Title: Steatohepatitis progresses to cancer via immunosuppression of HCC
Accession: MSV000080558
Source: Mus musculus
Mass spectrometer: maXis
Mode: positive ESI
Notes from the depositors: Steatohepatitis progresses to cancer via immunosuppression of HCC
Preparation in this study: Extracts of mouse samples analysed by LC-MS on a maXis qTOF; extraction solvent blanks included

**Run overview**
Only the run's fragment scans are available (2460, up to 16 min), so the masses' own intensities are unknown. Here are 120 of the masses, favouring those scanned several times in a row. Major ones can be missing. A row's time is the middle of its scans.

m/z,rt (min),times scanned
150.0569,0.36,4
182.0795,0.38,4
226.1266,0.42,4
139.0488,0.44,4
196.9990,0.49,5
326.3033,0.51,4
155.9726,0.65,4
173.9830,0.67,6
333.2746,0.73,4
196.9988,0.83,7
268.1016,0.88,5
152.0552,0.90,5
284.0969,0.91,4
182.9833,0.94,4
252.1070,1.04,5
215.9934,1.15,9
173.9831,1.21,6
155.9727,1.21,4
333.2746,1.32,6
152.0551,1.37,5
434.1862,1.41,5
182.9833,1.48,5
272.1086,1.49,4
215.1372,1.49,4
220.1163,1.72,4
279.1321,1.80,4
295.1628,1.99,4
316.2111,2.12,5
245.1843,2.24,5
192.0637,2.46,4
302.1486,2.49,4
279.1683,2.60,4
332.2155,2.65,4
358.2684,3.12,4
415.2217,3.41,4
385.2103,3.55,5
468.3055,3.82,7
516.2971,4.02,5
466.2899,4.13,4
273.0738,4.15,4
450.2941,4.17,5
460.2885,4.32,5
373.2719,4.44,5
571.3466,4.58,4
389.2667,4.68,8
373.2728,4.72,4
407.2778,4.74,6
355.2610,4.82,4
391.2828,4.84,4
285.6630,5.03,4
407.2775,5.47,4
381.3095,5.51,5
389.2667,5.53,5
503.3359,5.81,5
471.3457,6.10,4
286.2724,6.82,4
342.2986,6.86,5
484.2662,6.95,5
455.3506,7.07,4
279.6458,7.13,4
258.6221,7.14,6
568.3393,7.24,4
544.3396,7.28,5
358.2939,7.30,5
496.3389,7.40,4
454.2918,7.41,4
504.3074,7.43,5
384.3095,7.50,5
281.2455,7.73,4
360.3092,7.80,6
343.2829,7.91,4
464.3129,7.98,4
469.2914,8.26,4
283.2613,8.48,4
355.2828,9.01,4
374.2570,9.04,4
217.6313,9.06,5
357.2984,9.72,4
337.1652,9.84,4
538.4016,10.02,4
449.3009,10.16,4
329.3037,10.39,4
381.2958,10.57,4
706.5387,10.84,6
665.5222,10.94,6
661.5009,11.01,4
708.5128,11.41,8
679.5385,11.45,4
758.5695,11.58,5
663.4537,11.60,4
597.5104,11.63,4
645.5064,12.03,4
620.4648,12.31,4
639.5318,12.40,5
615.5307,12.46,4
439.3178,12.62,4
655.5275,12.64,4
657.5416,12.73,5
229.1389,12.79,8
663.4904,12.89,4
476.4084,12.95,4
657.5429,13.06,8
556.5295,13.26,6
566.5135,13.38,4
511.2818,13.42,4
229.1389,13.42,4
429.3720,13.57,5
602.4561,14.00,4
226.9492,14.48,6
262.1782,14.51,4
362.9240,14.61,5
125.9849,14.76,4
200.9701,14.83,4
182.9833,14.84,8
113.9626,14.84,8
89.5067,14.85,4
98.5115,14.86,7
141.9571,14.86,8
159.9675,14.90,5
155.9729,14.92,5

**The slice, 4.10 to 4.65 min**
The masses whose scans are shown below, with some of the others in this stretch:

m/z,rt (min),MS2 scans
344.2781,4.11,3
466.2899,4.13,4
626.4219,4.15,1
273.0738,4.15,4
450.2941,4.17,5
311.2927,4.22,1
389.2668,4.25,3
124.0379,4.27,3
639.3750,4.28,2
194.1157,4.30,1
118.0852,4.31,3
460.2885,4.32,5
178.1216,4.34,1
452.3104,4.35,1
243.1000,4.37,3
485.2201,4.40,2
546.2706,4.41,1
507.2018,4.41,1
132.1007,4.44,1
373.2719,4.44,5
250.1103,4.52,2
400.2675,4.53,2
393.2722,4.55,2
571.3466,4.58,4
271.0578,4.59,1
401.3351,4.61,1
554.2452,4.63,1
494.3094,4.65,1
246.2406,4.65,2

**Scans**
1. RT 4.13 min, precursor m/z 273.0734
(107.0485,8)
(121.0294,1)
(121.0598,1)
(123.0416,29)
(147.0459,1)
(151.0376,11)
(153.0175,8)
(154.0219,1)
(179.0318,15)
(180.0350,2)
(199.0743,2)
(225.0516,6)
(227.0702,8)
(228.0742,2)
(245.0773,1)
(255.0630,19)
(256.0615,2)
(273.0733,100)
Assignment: The ion is C15H13O5+. Likely class: Isoflavonoids.
Fragment ions:
273.0733: C15H13O5+ precursor
255.0630: C15H11O4+
245.0773: C14H13O4+
227.0702: C14H11O3+
225.0516: C14H9O3+
199.0743: C13H11O2+
179.0318: C9H7O4+
153.0175: C7H5O4+
151.0376: C8H7O3+
123.0416: C7H7O2+
107.0485: C7H7O+

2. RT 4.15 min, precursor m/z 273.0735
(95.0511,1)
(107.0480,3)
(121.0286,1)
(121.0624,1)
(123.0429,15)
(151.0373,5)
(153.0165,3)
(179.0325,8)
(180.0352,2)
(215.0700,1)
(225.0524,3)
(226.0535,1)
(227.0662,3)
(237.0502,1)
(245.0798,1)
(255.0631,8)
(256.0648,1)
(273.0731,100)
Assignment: The ion is C15H13O5+. Likely class: Isoflavonoids.
Fragment ions:
273.0731: C15H13O5+ precursor
255.0631: C15H11O4+
245.0798: C14H13O4+
227.0662: C14H11O3+
225.0524: C14H9O3+
215.0700: C13H11O3+
179.0325: C9H7O4+
153.0165: C7H5O4+
151.0373: C8H7O3+
123.0429: C7H7O2+
121.0624: C8H9O+
121.0286: C7H5O2+
107.0480: C7H7O+

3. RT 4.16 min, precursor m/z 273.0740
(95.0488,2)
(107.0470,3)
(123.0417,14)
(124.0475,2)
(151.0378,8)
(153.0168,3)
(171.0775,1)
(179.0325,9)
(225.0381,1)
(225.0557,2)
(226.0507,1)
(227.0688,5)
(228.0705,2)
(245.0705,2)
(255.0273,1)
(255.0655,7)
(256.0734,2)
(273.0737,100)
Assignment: C15H13O5+; most likely C15H12O5 as [M+H]+. No structure assigned. Likely class: Isoflavonoids.
Candidates for C15H12O5 [M+H]+, with the chance of each:
BIDD:ER0071, O=C1c2c(O)cc(O)cc2OCC1c1ccc(O)cc1, p=0.52
6-Hydroxydihydrodaidzein, O=C1c2cc(O)c(O)cc2OCC1c1ccc(O)cc1, p=0.18
8-Hydroxydihydrodaidzein, O=C1c2ccc(O)c(O)c2OCC1c1ccc(O)cc1, p=0.05
7,8-dihydroxy-3-(4-hydroxyphenyl)-3,4-dihydrochromen-2-one, O=C1Oc2c(ccc(O)c2O)CC1c1ccc(O)cc1, p=0.04
none of these, p=0.21
Fragment ions:
273.0737: C15H13O5+ precursor
227.0688: C14H11O3+
179.0325: C9H7O4+
171.0775: C12H11O+
153.0168: C7H5O4+
151.0378: C8H7O3+
123.0417: C7H7O2+
107.0470: C7H7O+
95.0488: C6H7O+

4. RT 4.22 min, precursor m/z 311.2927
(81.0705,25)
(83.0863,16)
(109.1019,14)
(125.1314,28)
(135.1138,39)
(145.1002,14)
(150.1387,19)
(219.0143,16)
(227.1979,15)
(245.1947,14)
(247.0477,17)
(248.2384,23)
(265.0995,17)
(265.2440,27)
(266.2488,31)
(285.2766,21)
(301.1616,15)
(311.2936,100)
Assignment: Tentative composition C20H39O2+. This scan alone may not settle the call. Much of the strong signal is not assigned to this ion.

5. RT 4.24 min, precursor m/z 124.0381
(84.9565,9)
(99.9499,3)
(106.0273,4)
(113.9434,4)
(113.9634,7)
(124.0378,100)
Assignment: The ion is C6H6NO2+. This scan alone may not settle the call.

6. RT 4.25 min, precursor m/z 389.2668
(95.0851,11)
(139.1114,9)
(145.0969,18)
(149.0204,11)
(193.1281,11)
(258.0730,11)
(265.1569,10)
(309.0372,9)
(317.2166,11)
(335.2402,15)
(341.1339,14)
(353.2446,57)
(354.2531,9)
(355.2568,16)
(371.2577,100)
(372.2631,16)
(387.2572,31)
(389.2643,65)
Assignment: The ion is C24H37O4+.
Candidates for C24H36O4 [M+H]+, with the chance of each:
3,12-Diketocholanic acid, CC(CCC(=O)O)C1CCC2C3CCC4CC(=O)CCC4(C)C3CC(=O)C12C, p=0.21
3beta-Hydroxy-11-oxo-5beta-chol-8-en-24-oic Acid, CC(CCC(=O)O)C1CCC2C3=C(C(=O)CC21C)C1(C)CCC(O)CC1CC3, p=0.07
3alpha-Hydroxy-15-oxo-5beta-chol-8-en-24-oic Acid, CC(CCC(=O)O)C1CC(=O)C2C3=C(CCC21C)C1(C)CCC(O)CC1CC3, p=0.04
none of these, p=0.68
Fragment ions:
389.2643: C24H37O4+ precursor
371.2577: C24H35O3+
353.2446: C24H33O2+
139.1114: C9H15O+
95.0851: C7H11+

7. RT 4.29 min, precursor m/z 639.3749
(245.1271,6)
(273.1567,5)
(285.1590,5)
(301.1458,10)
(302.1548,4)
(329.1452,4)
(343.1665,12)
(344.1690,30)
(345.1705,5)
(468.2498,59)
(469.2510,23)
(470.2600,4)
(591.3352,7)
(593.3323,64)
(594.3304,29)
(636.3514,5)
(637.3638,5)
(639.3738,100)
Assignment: C35H51N4O7+; most likely C35H50N4O7 as [M+H]+. No structure assigned.
Fragment ions:
639.3738: C35H51N4O7+ precursor
593.3323: C33H45N4O6+
470.2600: C26H36N3O5+
344.1690: C16H26NO7+
343.1665: C24H23O2+
302.1548: C14H24NO6+
301.1458: C12H21N4O5+
273.1567: C16H21N2O2+
245.1271: C14H17N2O2+

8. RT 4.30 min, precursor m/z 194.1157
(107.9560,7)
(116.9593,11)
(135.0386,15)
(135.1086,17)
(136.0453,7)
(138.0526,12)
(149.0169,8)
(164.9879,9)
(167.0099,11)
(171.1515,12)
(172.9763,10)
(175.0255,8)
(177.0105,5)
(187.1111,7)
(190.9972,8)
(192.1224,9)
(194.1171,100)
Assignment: Tentative composition C11H16NO2+. This scan alone may not settle the call.

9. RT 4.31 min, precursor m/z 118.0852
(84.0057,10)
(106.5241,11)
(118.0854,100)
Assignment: Tentative composition C5H12NO2+. This scan alone may not settle the call.

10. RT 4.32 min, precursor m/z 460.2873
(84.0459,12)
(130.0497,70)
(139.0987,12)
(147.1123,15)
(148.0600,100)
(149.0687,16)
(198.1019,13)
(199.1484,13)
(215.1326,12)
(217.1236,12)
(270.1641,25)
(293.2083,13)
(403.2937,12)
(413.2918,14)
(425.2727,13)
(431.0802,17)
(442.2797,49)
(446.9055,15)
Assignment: C23H42NO8+; most likely C23H41NO8 as [M+H]+. No structure assigned. This scan alone may not settle the call.
Candidates for C23H41NO8 [M+H]+, with the chance of each:
O=C(O)CCCCCCCC(O)CCCCCCCCC(=O)NC(CCC(=O)O)C(=O)O (in silico), p=0.10
none of these, p=0.90
Fragment ions:
442.2797: C23H40NO7+
293.2083: C18H29O3+
148.0600: C5H10NO4+
130.0497: C5H8NO3+

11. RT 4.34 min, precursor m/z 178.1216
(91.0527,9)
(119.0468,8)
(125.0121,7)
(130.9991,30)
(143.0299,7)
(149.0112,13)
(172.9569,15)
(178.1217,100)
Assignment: The ion is C11H16NO+. This scan alone may not settle the call.

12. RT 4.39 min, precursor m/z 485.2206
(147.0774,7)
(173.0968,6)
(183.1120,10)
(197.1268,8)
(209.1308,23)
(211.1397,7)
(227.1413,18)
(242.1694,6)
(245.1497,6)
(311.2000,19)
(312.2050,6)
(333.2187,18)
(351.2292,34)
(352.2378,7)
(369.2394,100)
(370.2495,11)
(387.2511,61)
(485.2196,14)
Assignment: The ion is C24H37O8S+. Likely class: Steroids and steroid derivatives.
Fragment ions:
485.2196: C24H37O8S+ precursor
387.2511: C24H35O4+
369.2394: C21H37O3S+
351.2292: C21H35O2S+
333.2187: C21H33OS+
245.1497: C16H21O2+
227.1413: C16H19O+
209.1308: C16H17+
173.0968: C9H17OS+

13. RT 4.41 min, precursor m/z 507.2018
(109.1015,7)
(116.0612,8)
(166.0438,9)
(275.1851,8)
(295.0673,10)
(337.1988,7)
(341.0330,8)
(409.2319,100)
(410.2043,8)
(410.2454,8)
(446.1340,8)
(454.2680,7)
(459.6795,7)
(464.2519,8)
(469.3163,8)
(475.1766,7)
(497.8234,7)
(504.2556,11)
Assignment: Tentative composition C24H36NaO8S+. Another ion of the same compound would help confirm this.
Fragment ions:
409.2319: C24H34NaO4+
275.1851: C14H27O5+
109.1015: C8H13+

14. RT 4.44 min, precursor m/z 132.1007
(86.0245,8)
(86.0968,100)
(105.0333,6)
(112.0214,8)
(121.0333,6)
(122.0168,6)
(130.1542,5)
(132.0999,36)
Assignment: C6H14NO2+; most likely C6H13NO2 as [M+H]+. No structure assigned. This scan alone may not settle the call.
Candidates for C6H13NO2 [M+H]+, with the chance of each:
Isoleucine, CCC(C)C(N)C(=O)O, p=0.23
Leucine, CC(C)CC(N)C(=O)O, p=0.04
none of these, p=0.73
Fragment ions:
132.0999: C6H14NO2+ precursor
86.0968: C5H12N+

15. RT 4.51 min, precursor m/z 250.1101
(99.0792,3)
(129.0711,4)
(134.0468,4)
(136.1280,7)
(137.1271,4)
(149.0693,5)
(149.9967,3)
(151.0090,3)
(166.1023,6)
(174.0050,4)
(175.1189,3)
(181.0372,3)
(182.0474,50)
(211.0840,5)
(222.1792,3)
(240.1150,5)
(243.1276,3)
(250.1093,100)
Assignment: [M+H]+ of C11H15N5S; best candidate, uncertain: N-(3-methylbut-2-enyl)-2-methylsulfanyl-7H-purin-6-amine, CSc1nc(NCC=C(C)C)c2[nH]cnc2n1. This scan alone may not settle the call.
Candidates for C11H15N5S [M+H]+, with the chance of each:
N-(3-methylbut-2-enyl)-2-methylsulfanyl-7H-purin-6-amine, CSc1nc(NCC=C(C)C)c2[nH]cnc2n1, p=0.54
none of these, p=0.46
Fragment ions:
250.1093: C11H16N5S+ precursor
182.0474: C6H8N5S+
129.0711: C7H13S+

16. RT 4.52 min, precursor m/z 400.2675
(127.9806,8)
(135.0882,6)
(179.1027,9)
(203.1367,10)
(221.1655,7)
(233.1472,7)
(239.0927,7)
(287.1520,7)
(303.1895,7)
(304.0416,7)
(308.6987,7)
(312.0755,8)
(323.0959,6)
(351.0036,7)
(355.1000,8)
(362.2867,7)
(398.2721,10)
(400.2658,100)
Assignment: Tentative composition C21H38NO6+. This scan alone may not settle the call.

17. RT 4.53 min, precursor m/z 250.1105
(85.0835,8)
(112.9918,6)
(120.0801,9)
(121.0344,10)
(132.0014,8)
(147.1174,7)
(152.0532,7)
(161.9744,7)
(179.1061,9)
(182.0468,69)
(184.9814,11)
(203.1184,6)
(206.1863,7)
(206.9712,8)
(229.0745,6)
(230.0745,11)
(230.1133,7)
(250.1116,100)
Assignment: [M+H]+ of C11H15N5S; best candidate, uncertain: N-(3-methylbut-2-enyl)-2-methylsulfanyl-7H-purin-6-amine, CSc1nc(NCC=C(C)C)c2[nH]cnc2n1. This scan alone may not settle the call.
Candidates for C11H15N5S [M+H]+, with the chance of each:
N-(3-methylbut-2-enyl)-2-methylsulfanyl-7H-purin-6-amine, CSc1nc(NCC=C(C)C)c2[nH]cnc2n1, p=0.54
none of these, p=0.46
Fragment ions:
250.1116: C11H16N5S+ precursor
182.0468: C6H8N5S+
120.0801: C8H10N+

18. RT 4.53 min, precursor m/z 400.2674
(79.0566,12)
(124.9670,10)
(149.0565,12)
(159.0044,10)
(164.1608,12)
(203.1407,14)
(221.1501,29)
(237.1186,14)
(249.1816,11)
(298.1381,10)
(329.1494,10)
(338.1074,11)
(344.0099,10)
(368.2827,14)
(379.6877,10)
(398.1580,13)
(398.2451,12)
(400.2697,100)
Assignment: Tentative composition C21H38NO6+. This scan alone may not settle the call.

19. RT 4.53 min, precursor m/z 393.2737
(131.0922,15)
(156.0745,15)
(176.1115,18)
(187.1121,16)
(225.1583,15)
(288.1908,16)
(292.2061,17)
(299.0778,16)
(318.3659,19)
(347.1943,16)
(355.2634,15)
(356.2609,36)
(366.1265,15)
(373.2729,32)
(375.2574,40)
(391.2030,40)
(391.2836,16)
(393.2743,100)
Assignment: Tentative composition C22H37N2O4+. This scan alone may not settle the call. Much of the strong signal is not assigned to this ion.

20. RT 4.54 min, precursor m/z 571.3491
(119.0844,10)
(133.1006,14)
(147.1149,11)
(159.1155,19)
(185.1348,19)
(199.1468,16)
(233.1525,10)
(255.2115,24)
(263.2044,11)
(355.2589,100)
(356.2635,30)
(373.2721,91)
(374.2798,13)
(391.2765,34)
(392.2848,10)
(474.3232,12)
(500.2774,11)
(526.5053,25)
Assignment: The ion is C30H51O10+. This scan alone may not settle the call.

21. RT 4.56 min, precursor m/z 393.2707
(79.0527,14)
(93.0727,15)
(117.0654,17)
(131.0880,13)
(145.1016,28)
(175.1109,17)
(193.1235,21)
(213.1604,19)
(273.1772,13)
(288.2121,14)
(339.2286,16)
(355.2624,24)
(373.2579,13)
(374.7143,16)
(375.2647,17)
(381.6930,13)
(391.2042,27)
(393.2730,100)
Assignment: Tentative composition C22H37N2O4+. This scan alone may not settle the call.

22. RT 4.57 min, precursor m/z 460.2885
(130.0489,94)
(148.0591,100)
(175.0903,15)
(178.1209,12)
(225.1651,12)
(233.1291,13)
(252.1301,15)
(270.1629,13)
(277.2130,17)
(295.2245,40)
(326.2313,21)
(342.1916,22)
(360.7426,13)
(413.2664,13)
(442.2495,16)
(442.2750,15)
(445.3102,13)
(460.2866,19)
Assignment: Tentative composition C23H42NO8+. This spectrum alone may not be enough to confirm it.
Fragment ions:
460.2866: C23H42NO8+ precursor
442.2750: C23H40NO7+
326.2313: C18H32NO4+
295.2245: C18H31O3+
277.2130: C18H29O2+
233.1291: C18H17+
178.1209: C11H16NO+
148.0591: C5H10NO4+
130.0489: C5H8NO3+

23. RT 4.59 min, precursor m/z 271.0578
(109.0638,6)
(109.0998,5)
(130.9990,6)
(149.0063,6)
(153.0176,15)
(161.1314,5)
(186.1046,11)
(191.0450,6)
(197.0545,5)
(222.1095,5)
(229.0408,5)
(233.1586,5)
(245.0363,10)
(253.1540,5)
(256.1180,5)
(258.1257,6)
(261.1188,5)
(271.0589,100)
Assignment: Tentative composition C15H11O5+. This scan alone may not settle the call.

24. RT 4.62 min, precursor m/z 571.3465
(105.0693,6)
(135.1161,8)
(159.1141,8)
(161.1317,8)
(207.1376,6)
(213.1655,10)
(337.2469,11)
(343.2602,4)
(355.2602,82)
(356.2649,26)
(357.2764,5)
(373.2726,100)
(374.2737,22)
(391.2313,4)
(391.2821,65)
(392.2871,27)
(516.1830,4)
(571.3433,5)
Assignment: C30H51O10+; most likely C30H50O10 as [M+H]+. No structure assigned. Likely class: Steroids and steroid derivatives.
Candidates for C30H50O10 [M+H]+, with the chance of each:
CC(CCC(=O)O)C1CCC2C3C(O)C(OC4OC(CO)C(O)C(O)C4O)C4CC(O)CCC4(C)C3CCC12C (in silico), p=0.09
CC(CCC(=O)O)C1CCC2C3C(O)C(O)C4CC(OC5OC(CO)C(O)C(O)C5O)CCC4(C)C3CCC12C, p=0.06
none of these, p=0.85
Fragment ions:
571.3433: C30H51O10+ precursor
391.2821: C24H39O4+
391.2313: C19H35O8+
373.2726: C24H37O3+
357.2764: C24H37O2+
343.2602: C23H35O2+
207.1376: C13H19O2+
161.1317: C12H17+
159.1141: C12H15+
135.1161: C10H15+
105.0693: C8H9+

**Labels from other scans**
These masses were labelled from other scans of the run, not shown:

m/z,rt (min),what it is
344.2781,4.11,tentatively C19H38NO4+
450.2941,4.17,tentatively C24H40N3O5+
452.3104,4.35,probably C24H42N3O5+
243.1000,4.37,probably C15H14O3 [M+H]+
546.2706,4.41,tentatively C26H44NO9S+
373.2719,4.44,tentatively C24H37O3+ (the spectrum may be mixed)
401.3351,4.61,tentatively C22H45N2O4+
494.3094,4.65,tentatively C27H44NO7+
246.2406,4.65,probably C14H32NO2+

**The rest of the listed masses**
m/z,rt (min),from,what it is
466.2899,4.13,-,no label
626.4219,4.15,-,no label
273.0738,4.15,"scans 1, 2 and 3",probably C15H12O5 [M+H]+
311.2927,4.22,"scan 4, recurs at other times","tentatively C20H39O2+ (the spectrum may be mixed) (perhaps background, or a peak's tail)"
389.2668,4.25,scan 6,C24H37O4+
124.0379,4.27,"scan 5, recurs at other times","probably C6H6NO2+ (perhaps background, or a peak's tail)"
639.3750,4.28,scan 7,probably C35H50N4O7 [M+H]+
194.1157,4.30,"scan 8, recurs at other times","tentatively C11H16NO2+ (perhaps background, or a peak's tail)"
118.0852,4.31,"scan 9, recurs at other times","tentatively C5H12NO2+ (perhaps background, or a peak's tail)"
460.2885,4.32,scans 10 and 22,probably C23H41NO8 [M+H]+
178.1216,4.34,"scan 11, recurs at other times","probably C11H16NO+ (perhaps background, or a peak's tail)"
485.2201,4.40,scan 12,C24H37O8S+
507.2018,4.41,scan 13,tentatively C24H36NaO8S+
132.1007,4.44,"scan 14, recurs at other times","probably C6H13NO2 [M+H]+ (perhaps background, or a peak's tail)"
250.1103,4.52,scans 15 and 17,"tentatively N-(3-methylbut-2-enyl)-2-methylsulfanyl-7H-purin-6-amine, C11H15N5S [M+H]+"
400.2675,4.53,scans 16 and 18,tentatively C21H38NO6+
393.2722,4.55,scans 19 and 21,tentatively C22H37N2O4+ (the spectrum may be mixed)
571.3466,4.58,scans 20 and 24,probably C30H50O10 [M+H]+
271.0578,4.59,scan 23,tentatively C15H11O5+
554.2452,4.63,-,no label